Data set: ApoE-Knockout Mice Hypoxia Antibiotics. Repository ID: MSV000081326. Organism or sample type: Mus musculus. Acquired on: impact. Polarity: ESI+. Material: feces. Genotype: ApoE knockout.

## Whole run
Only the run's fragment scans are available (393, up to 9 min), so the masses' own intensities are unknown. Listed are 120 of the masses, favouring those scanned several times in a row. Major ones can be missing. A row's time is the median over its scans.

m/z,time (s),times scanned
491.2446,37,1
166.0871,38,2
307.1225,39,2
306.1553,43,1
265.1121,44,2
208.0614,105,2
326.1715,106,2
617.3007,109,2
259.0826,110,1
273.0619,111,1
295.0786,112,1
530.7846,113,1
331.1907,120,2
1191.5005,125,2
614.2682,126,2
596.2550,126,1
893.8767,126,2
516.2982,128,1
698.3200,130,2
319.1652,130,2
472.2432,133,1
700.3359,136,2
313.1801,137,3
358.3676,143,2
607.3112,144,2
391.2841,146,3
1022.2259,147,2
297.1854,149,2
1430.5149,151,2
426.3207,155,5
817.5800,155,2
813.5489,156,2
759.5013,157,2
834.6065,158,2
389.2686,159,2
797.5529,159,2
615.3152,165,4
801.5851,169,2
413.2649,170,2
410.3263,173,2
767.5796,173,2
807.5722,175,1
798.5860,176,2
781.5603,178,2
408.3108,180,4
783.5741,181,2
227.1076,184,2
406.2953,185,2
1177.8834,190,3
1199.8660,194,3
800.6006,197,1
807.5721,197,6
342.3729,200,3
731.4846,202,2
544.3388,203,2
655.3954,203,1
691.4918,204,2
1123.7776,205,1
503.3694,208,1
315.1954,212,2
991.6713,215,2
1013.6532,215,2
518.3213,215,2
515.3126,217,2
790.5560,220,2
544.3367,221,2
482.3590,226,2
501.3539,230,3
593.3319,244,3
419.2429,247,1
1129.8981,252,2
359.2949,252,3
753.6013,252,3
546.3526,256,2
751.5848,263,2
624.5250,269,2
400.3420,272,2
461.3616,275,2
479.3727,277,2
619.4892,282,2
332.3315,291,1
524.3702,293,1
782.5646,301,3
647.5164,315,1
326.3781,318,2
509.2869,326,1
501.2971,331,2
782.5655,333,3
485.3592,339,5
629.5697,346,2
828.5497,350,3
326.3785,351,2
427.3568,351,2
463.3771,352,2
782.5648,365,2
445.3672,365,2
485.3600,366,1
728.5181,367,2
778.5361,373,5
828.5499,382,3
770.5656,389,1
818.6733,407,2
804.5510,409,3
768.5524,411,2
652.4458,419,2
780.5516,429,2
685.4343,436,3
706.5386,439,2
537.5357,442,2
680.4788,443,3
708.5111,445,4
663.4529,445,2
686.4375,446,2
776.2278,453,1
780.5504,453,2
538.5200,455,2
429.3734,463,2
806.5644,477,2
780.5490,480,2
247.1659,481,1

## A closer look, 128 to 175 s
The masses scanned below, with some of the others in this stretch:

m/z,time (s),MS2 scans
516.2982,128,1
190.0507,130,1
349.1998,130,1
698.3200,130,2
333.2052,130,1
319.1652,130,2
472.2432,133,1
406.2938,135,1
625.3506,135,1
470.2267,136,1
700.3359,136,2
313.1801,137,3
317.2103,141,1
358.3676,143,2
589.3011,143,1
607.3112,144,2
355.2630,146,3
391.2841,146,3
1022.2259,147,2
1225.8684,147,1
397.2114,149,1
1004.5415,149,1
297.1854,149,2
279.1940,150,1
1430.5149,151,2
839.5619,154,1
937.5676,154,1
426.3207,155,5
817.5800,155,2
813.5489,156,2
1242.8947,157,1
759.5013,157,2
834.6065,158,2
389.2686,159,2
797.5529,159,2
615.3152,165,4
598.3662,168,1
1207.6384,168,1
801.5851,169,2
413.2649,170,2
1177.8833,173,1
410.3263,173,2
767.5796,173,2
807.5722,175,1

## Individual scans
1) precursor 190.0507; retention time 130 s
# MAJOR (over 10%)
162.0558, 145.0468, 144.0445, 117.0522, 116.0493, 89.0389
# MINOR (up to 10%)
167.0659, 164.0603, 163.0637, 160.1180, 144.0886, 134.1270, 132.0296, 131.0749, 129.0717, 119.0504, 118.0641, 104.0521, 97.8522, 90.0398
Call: [M+H]+ of C10H7NO3, probably Kynurenic acid, O=C(O)c1cc(=O)c2ccccc2[nH]1. Confidence 0.80. Class: Quinolines and derivatives. A better scan would help confirm this.
Peak assignments: m/z 89.0389 C7H5+ loss of C3H3NO3 | m/z 116.0493 C8H6N+ loss of C2H2O3 | m/z 144.0445 C9H6NO+ loss of CH2O2 | m/z 162.0558 C9H8NO2+ loss of CO
Possible structures for C10H7NO3 [M+H]+ (probability): Kynurenic acid, O=C(O)c1cc(=O)c2ccccc2[nH]1: 80% | not listed: 20%

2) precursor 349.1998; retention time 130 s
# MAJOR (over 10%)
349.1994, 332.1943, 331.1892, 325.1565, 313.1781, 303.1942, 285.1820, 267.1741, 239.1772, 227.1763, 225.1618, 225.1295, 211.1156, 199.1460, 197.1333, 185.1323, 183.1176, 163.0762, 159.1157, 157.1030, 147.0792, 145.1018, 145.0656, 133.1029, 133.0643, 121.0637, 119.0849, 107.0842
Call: Neutral losses: H2O to 331.1892, 2 H2O to 313.1781, CH2O2 to 303.1942. Fragments with one fitting formula: 145.1018 C11H13+, 119.0849 C9H11+.

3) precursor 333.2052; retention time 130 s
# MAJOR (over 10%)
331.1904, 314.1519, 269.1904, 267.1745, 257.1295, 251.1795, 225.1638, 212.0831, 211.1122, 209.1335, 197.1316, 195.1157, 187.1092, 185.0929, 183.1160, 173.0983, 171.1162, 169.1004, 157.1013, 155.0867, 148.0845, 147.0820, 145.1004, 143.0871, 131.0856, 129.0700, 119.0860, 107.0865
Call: Ion formula probably C20H29O4+.

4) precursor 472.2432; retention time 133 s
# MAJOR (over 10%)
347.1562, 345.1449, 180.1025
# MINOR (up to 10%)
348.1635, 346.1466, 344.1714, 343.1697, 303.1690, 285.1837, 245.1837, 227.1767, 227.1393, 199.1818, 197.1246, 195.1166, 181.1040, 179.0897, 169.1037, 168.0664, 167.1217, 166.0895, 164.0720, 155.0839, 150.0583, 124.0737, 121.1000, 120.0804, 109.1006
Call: Ion formula probably C25H34N3O6+. Confidence 0.54.
Peak assignments: m/z 109.1006 C8H13+ | m/z 120.0804 C8H10N+ | m/z 168.0664 C8H10NO3+ | m/z 180.1025 C10H14NO2+ | m/z 195.1166 C15H15+ | m/z 227.1393 C11H19N2O3+ | m/z 303.1690 C17H23N2O3+ loss of C8H11NO3 | m/z 345.1449 C18H21N2O5+ loss of C7H13NO

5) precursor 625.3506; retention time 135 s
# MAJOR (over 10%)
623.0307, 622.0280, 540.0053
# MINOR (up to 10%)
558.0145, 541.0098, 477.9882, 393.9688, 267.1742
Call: Ion formula probably C40H49O6+. A better scan would help confirm this. Some main peaks are unassigned, so the spectrum may be mixed.

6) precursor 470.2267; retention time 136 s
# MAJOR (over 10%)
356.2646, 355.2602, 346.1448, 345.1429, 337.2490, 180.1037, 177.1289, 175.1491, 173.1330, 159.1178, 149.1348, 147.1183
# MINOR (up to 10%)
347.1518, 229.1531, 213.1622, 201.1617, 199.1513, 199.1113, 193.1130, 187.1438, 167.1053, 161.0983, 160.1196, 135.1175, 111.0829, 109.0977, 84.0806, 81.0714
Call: Fragments with one fitting formula: 173.1330 C13H17+, 159.1178 C12H15+, 135.1175 C10H15+, 84.0806 C5H10N+.

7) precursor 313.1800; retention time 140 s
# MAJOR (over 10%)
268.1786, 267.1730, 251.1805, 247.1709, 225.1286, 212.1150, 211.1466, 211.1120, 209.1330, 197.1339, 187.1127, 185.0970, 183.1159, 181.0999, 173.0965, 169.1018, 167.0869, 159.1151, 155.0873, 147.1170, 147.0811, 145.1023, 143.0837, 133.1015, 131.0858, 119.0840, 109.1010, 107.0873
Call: The ion is C20H25O3+. A better scan would help confirm this. Confidence 0.94.
Peak assignments: m/z 109.1010 C8H13+ | m/z 131.0858 C10H11+ loss of C10H14O3 | m/z 133.1015 C10H13+ loss of C10H12O3 | m/z 145.1023 C11H13+ loss of C9H12O3 | m/z 147.0811 C10H11O+ loss of C10H14O2 | m/z 147.1170 C11H15+ loss of C9H10O3 | m/z 167.0869 C13H11+ loss of C7H14O3 | m/z 169.1018 C13H13+ loss of C7H12O3 | m/z 173.0965 C12H13O+ loss of C8H12O2 | m/z 183.1159 C14H15+ loss of C6H10O3 | m/z 185.0970 C13H13O+ loss of C7H12O2 | m/z 187.1127 C13H15O+ loss of C7H10O2 | m/z 197.1339 C15H17+ loss of C5H8O3 | m/z 209.1330 C16H17+ loss of C4H8O3 | m/z 211.1120 C15H15O+ loss of C5H10O2 | m/z 225.1286 C16H17O+ loss of C4H8O2 | m/z 247.1709 C16H23O2+ loss of C4H2O | m/z 251.1805 C19H23+ loss of CH2O3 | m/z 267.1730 C19H23O+ loss of CH2O2

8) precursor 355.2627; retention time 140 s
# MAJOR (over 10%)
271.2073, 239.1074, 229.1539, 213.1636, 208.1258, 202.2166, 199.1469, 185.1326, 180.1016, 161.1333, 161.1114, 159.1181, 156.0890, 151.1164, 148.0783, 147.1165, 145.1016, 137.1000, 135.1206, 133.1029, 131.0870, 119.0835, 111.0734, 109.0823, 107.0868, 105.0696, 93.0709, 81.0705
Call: The ion is C24H35O2+. A better scan would help confirm this.

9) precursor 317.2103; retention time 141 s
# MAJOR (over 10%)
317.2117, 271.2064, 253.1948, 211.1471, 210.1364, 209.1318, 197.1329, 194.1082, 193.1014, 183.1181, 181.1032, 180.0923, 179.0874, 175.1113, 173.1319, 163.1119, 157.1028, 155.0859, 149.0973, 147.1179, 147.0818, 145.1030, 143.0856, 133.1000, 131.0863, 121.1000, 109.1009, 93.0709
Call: C20H29O3+; most likely C20H28O3 as [M+H]+. No structure assigned. Confidence 0.84.
Peak assignments: m/z 93.0709 C7H9+ | m/z 109.1009 C8H13+ | m/z 131.0863 C10H11+ loss of C10H18O3 | m/z 143.0856 C11H11+ loss of C9H18O3 | m/z 147.1179 C11H15+ loss of C9H14O3 | m/z 149.0973 C10H13O+ loss of C10H16O2 | m/z 155.0859 C12H11+ loss of C8H18O3 | m/z 163.1119 C11H15O+ loss of C9H14O2 | m/z 173.1319 C13H17+ loss of C7H12O3 | m/z 175.1113 C12H15O+ loss of C8H14O2 | m/z 183.1181 C14H15+ loss of C6H14O3 | m/z 197.1329 C15H17+ loss of C5H12O3 | m/z 211.1471 C16H19+ loss of C4H10O3 | m/z 253.1948 C19H25+ loss of CH2O2 + H2O | m/z 271.2064 C19H27O+ loss of CH2O2 | m/z 317.2117 C20H29O3+ precursor
Possible structures for C20H28O3 [M+H]+ (probability): CC(C)(O)c1ccc2c(c1)CCC1C(C)(C(=O)O)CCCC21C: 12% | CC(C)c1ccc2c(c1)C(O)CC1C(C)(C(=O)O)CCCC21C: 4% | not listed: 84%

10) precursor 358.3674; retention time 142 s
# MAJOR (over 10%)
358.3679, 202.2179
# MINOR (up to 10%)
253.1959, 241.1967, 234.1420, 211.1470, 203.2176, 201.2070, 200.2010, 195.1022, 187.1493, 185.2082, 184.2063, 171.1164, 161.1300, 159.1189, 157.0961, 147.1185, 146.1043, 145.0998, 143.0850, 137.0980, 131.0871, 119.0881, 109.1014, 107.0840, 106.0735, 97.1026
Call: Ion formula probably C22H48NO2+. Confidence 0.78.
Peak assignments: m/z 109.1014 C8H13+ | m/z 184.2063 C12H26N+ loss of C10H22O2 | m/z 200.2010 C12H26NO+ loss of C10H22O | m/z 202.2179 C12H28NO+ loss of C10H20O | m/z 358.3679 C22H48NO2+ precursor

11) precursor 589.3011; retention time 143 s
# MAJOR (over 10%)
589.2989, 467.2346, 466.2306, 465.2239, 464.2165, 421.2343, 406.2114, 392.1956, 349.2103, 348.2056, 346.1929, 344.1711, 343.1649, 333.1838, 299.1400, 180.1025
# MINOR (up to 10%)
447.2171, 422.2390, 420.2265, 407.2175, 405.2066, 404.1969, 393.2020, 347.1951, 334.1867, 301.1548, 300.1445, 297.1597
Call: C33H41N4O6+; most likely C33H40N4O6 as [M+H]+. No structure assigned. Confidence 0.86. Class: Tetrapyrroles and derivatives.
Peak assignments: m/z 180.1025 C10H14NO2+ | m/z 297.1597 C18H21N2O2+ | m/z 299.1400 C17H19N2O3+ | m/z 301.1548 C17H21N2O3+ | m/z 343.1649 C19H23N2O4+ | m/z 346.1929 C22H24N3O+ | m/z 348.2056 C22H26N3O+ | m/z 392.1956 C23H26N3O3+ loss of C10H15NO3 | m/z 393.2020 C20H29N2O6+ loss of C13H12N2 | m/z 405.2066 C26H29O4+ loss of C7H12N4O2 | m/z 406.2114 C24H28N3O3+ loss of C9H13NO3 | m/z 421.2343 C22H33N2O6+ loss of C11H8N2 | m/z 447.2171 C28H31O5+ loss of C5H10N4O | m/z 464.2165 C26H30N3O5+ loss of C7H11NO | m/z 465.2239 C26H31N3O5+• | m/z 589.2989 C33H41N4O6+ precursor
Possible structures for C33H40N4O6 [M+H]+ (probability): CC=C1C(=CC2=NC(=Cc3[nH]c(CC4NC(=O)C(CC)=C4C)c(C)c3CCC(=O)O)C(CCC(=O)O)=C2C)NC(=O)C1C (in silico): 13% | not listed: 87%

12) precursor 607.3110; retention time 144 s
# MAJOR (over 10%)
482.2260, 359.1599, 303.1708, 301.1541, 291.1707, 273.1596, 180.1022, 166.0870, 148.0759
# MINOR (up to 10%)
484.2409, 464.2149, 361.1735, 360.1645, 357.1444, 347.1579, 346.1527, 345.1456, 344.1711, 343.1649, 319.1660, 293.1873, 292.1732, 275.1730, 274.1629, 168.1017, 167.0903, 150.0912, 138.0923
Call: Ion formula probably C33H43N4O7+. Confidence 0.88. Class: Tetrapyrroles and derivatives.
Peak assignments: m/z 148.0759 C9H10NO+ | m/z 166.0870 C9H12NO2+ | m/z 168.1017 C9H14NO2+ | m/z 180.1022 C10H14NO2+ | m/z 273.1596 C16H21N2O2+ | m/z 291.1707 C16H23N2O3+ | m/z 293.1873 C16H25N2O3+ | m/z 301.1541 C17H21N2O3+ | m/z 303.1708 C17H23N2O3+ | m/z 319.1660 C17H23N2O4+ | m/z 343.1649 C19H23N2O4+ | m/z 345.1456 C18H21N2O5+ | m/z 347.1579 C13H23N4O7+ | m/z 357.1444 C19H21N2O5+ | m/z 359.1599 C19H23N2O5+ | m/z 482.2260 C26H32N3O6+ loss of C7H11NO

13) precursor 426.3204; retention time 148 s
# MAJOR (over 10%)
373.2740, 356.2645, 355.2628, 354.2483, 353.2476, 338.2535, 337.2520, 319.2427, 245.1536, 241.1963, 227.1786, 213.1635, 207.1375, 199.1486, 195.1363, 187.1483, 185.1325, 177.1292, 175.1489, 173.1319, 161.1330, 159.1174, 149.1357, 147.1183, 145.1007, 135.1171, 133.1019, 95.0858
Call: Tentatively Muricholic acid, CC(CCC(=O)O)C1CCC2C3C(O)C(O)C4CC(O)CCC4(C)C3CCC12C (C24H40O5, [M+NH4]+). Confidence 0.70. Class: Steroids and steroid derivatives.
Peak assignments: m/z 95.0858 C7H11+ | m/z 133.1019 C10H13+ | m/z 135.1171 C10H15+ | m/z 145.1007 C11H13+ | m/z 159.1174 C12H15+ | m/z 161.1330 C12H17+ | m/z 173.1319 C13H17+ | m/z 175.1489 C13H19+ | m/z 185.1325 C14H17+ | m/z 187.1483 C14H19+ | m/z 199.1486 C15H19+ | m/z 207.1375 C13H19O2+ | m/z 213.1635 C16H21+ | m/z 227.1786 C17H23+ | m/z 337.2520 C24H33O+ | m/z 355.2628 C24H35O2+ | m/z 373.2740 C24H37O3+ loss of 2 H2O + NH3
Possible structures for C24H40O5 [M+NH4]+ (probability): Muricholic acid, CC(CCC(=O)O)C1CCC2C3C(O)C(O)C4CC(O)CCC4(C)C3CCC12C: 70% | CC(CCC(=O)O)C1CCC2C3C(O)CC4CC(O)CCC4(C)C3C(O)CC12C: 5% | not listed: 25%

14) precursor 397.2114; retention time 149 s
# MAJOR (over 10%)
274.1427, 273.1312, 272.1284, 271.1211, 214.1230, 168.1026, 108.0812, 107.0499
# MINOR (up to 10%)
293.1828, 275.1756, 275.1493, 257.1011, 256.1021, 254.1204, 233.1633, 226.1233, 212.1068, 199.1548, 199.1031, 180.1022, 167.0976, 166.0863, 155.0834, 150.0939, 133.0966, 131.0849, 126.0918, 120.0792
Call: C23H29N2O4+; most likely C23H28N2O4 as [M+H]+. No structure assigned. A better scan would help confirm this. Confidence 0.73.
Peak assignments: m/z 107.0499 C7H7O+ | m/z 108.0812 C7H10N+ | m/z 126.0918 C7H12NO+ | m/z 166.0863 C9H12NO2+ | m/z 168.1026 C9H14NO2+ | m/z 180.1022 C10H14NO2+ | m/z 212.1068 C14H14NO+ loss of C9H15NO3 | m/z 214.1230 C14H16NO+ loss of C9H13NO3 | m/z 226.1233 C15H16NO+ loss of C8H13NO3 | m/z 271.1211 C16H17NO3+• | m/z 272.1284 C16H18NO3+ loss of C7H11NO | m/z 274.1427 C16H20NO3+ loss of C7H9NO

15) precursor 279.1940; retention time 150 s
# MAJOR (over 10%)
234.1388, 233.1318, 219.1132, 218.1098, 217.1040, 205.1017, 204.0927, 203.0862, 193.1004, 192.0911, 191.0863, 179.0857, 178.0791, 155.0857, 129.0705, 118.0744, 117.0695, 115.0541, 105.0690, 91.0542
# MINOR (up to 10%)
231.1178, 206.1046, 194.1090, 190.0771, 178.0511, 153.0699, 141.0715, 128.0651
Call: Fragments with one fitting formula: 117.0695 C9H9+, 91.0542 C7H7+. Possible markers: 91.0542 (benzyl or tropylium).

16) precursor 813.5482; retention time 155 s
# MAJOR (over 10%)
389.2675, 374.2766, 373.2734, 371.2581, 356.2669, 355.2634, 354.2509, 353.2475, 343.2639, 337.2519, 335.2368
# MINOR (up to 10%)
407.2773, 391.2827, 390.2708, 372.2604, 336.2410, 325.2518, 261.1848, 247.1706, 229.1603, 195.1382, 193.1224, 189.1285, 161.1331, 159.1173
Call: Ion formula probably C48H77O10+. A better scan would help confirm this. Confidence 0.86.
Peak assignments: m/z 159.1173 C12H15+ | m/z 161.1331 C12H17+ | m/z 195.1382 C12H19O2+ | m/z 247.1706 C16H23O2+ | m/z 325.2518 C23H33O+ | m/z 335.2368 C24H31O+ | m/z 337.2519 C24H33O+ | m/z 343.2639 C23H35O2+ | m/z 353.2475 C24H33O2+ | m/z 355.2634 C24H35O2+ | m/z 371.2581 C24H35O3+ | m/z 373.2734 C24H37O3+ | m/z 389.2675 C24H37O4+ | m/z 391.2827 C24H39O4+ | m/z 407.2773 C24H39O5+
Possible structures for C24H38O5 [2M+H]+ (probability): CC(CCC(=O)O)C1CCC2C3C(O)C(=O)C4CC(O)CCC4(C)C3CCC12C: 11% | not listed: 89%

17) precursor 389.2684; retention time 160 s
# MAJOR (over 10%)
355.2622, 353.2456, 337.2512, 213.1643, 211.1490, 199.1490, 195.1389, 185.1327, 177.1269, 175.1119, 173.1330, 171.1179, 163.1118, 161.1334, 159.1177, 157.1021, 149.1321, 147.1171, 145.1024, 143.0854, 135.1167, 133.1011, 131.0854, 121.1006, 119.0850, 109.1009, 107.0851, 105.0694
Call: The ion is C24H37O4+. Confidence 0.99. Class: Steroids and steroid derivatives. Possibly formed in the source.
Peak assignments: m/z 105.0694 C8H9+ | m/z 107.0851 C8H11+ | m/z 109.1009 C8H13+ | m/z 119.0850 C9H11+ | m/z 121.1006 C9H13+ | m/z 131.0854 C10H11+ | m/z 133.1011 C10H13+ | m/z 135.1167 C10H15+ | m/z 143.0854 C11H11+ | m/z 145.1024 C11H13+ | m/z 147.1171 C11H15+ | m/z 149.1321 C11H17+ | m/z 157.1021 C12H13+ | m/z 159.1177 C12H15+ | m/z 161.1334 C12H17+ | m/z 163.1118 C11H15O+ | m/z 171.1179 C13H15+ | m/z 173.1330 C13H17+ | m/z 175.1119 C12H15O+ | m/z 177.1269 C12H17O+ | m/z 185.1327 C14H17+ | m/z 195.1389 C12H19O2+ loss of C12H18O2 | m/z 199.1490 C15H19+ loss of C9H18O4 | m/z 211.1490 C16H19+ loss of C8H18O4 | m/z 213.1643 C16H21+ loss of C8H16O4 | m/z 353.2456 C24H33O2+ loss of 2 H2O

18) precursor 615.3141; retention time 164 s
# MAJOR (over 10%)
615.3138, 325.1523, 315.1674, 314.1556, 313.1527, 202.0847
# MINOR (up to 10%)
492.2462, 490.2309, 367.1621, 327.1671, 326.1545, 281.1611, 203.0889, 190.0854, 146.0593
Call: [M+Na]+ of C33H44N4O6, probably Urobilinogen, CCC1=C(C)C(Cc2[nH]c(Cc3[nH]c(CC4NC(=O)C(C)=C4CC)c(C)c3CCC(=O)O)c(CCC(=O)O)c2C)NC1=O. Confidence 0.72. Class: Tetrapyrroles and derivatives.
Peak assignments: m/z 202.0847 C10H13NNaO2+ | m/z 615.3138 C33H44N4NaO6+ precursor
Possible structures for C33H44N4O6 [M+Na]+ (probability): Urobilinogen, CCC1=C(C)C(Cc2[nH]c(Cc3[nH]c(CC4NC(=O)C(C)=C4CC)c(C)c3CCC(=O)O)c(CCC(=O)O)c2C)NC1=O: 72% | CCC1=C(C)C(Cc2[nH]c(Cc3[nH]c(CC4NC(=O)C(CC)=C4C)c(C)c3CCC(=O)O)c(CCC(=O)O)c2C)NC1=O: 8% | not listed: 20%

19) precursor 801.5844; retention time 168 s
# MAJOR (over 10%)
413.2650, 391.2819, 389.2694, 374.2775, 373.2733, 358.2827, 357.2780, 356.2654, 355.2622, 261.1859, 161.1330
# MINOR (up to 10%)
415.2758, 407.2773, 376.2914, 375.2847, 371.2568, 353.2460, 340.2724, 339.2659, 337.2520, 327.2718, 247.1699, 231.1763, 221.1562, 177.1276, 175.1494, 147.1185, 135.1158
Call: Ion formula probably C48H81O9+. A better scan would help confirm this. Confidence 0.66.
Peak assignments: m/z 161.1330 C12H17+ | m/z 175.1494 C13H19+ | m/z 177.1276 C12H17O+ | m/z 247.1699 C16H23O2+ | m/z 261.1859 C17H25O2+ | m/z 337.2520 C24H33O+ | m/z 353.2460 C24H33O2+ | m/z 355.2622 C24H35O2+ | m/z 357.2780 C24H37O2+ | m/z 371.2568 C24H35O3+ | m/z 373.2733 C24H37O3+ | m/z 389.2694 C24H37O4+ | m/z 407.2773 C24H39O5+
Possible structures for C48H80O9 [M+H]+ (probability): CC(CCC(=O)O)C1CCC(C)C2C(O)CC3CC(OC(=O)CCC(C)C4CCC5C6C(O)CC7CC(O)CCC7(C)C6CC(O)C45C)CCC3(C)C2CC(O)C1: 25% | not listed: 75%

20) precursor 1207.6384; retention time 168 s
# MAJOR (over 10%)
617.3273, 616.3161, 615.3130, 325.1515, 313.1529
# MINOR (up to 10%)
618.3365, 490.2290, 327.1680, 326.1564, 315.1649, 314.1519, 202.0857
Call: Appears at about the same time as scan 18, and the two masses fit one molecule, C33H44N4O6, as [M+Na]+ there and [2M+Na]+ here. The ion is then C66H88N8NaO12+.

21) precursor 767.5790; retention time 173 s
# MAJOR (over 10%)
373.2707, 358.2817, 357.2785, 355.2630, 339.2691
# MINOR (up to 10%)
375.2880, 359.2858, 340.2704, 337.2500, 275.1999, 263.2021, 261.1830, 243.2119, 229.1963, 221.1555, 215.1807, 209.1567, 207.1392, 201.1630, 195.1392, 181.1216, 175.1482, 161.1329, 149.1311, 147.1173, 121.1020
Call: C48H79O7+; most likely C48H78O7 as [M+H]+. No structure assigned. Confidence 0.89. Class: Steroids and steroid derivatives.
Peak assignments: m/z 147.1173 C11H15+ | m/z 161.1329 C12H17+ | m/z 175.1482 C13H19+ | m/z 195.1392 C12H19O2+ | m/z 215.1807 C16H23+ | m/z 229.1963 C17H25+ | m/z 263.2021 C17H27O2+ | m/z 339.2691 C24H35O+ | m/z 355.2630 C24H35O2+ | m/z 357.2785 C24H37O2+
Possible structures for C48H78O7 [M+H]+ (probability): CC(CCC(=O)OC1CCC2(C)C(C1)CC(O)C1C2CCC2(C)C(C(C)CCC(=O)O)CCC12)C1CCC2C3C(O)CC4CC(O)CCC4(C)C3CCC12C: 12% | CC(CCC(=O)OC1CCC2(C)C(CCC3C2CC(O)C2(C)C(C(C)CCC(=O)O)CCC32)C1)C1CCC2C3CCC4CC(O)CCC4(C)C3CC(O)C12C: 8% | CC(CCC(=O)O)C1CCC2C3C(O)CC4CC(OC(=O)CCC(C)C5CCC6C7CCC8CC(O)CCC8(C)C7CC(O)C56C)CCC4(C)C3CCC12C: 3% | CC(CCC(=O)OC1CCC2(C)C(C1)CC(O)C1C2CCC2(C)C(C(C)CCC(=O)O)CCC12)C1CCC2C3CC(O)C4CC(O)CCC4(C)C3CCC12C: 3% | CC(CCC(=O)OC1CC2CC(O)CCC2(C)C2CCC3(C)C(C(C)CCC(=O)O)CCC3C12)C1CCC2C3C(O)CC4CC(O)CCC4(C)C3CCC12C: 3% | not listed: 71%

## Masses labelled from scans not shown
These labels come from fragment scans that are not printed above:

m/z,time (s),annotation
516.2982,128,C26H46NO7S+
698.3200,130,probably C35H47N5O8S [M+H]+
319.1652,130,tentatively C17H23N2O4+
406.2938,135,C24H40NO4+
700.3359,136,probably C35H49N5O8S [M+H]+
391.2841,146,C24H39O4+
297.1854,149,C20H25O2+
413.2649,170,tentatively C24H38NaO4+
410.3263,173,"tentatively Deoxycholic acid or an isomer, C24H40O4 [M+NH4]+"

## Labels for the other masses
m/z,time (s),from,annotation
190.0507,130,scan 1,"likely Kynurenic acid, C10H7NO3 [M+H]+"
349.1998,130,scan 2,unlabelled
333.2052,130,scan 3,tentatively C20H29O4+
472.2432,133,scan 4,tentatively C25H34N3O6+
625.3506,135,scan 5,tentatively C40H49O6+ (the spectrum may be mixed)
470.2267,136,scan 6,unlabelled
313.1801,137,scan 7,probably C20H25O3+
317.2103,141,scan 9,probably C20H28O3 [M+H]+
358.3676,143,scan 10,tentatively C22H48NO2+
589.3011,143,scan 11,probably C33H40N4O6 [M+H]+
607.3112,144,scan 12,tentatively C33H43N4O7+
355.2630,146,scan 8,probably C24H35O2+
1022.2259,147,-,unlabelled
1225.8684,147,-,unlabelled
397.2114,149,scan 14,probably C23H28N2O4 [M+H]+
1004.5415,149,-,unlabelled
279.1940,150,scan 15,unlabelled
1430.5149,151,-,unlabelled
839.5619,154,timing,probably [2M+Na]+ of the molecule that gives 426.3207 (tentatively Muricholic acid)
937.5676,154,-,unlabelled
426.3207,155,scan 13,"tentatively Muricholic acid, C24H40O5 [M+NH4]+"
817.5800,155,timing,probably [2M+H]+ of the molecule that gives 426.3207 (tentatively Muricholic acid)
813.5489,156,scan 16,tentatively C48H77O10+
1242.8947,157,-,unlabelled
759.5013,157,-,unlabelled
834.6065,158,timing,probably [2M+NH4]+ of the molecule that gives 426.3207 (tentatively Muricholic acid)
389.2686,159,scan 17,C24H37O4+
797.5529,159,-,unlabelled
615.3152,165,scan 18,"likely Urobilinogen, C33H44N4O6 [M+Na]+"
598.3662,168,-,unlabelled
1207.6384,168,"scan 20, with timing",probably [2M+Na]+ of the molecule that gives 615.3152 (likely Urobilinogen)
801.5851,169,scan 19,tentatively C48H81O9+
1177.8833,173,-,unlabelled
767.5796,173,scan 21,probably C48H78O7 [M+H]+
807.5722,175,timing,probably [2M+Na]+ of the molecule that gives 410.3263 (tentatively Deoxycholic acid or an isomer)

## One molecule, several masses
- At 155 s, 4 masses probably come from one molecule, tentatively Muricholic acid (C24H40O5): 426.3207 [M+NH4]+, 817.5800 [2M+H]+, 839.5619 [2M+Na]+ and 834.6065 [2M+NH4]+.
- At 165 s, 2 masses probably come from one molecule, likely Urobilinogen (C33H44N4O6): 615.3152 [M+Na]+ and 1207.6384 [2M+Na]+.
- At 173 s, 2 masses probably come from one molecule, tentatively Deoxycholic acid or an isomer (C24H40O4): 410.3263 [M+NH4]+ and 807.5722 [2M+Na]+.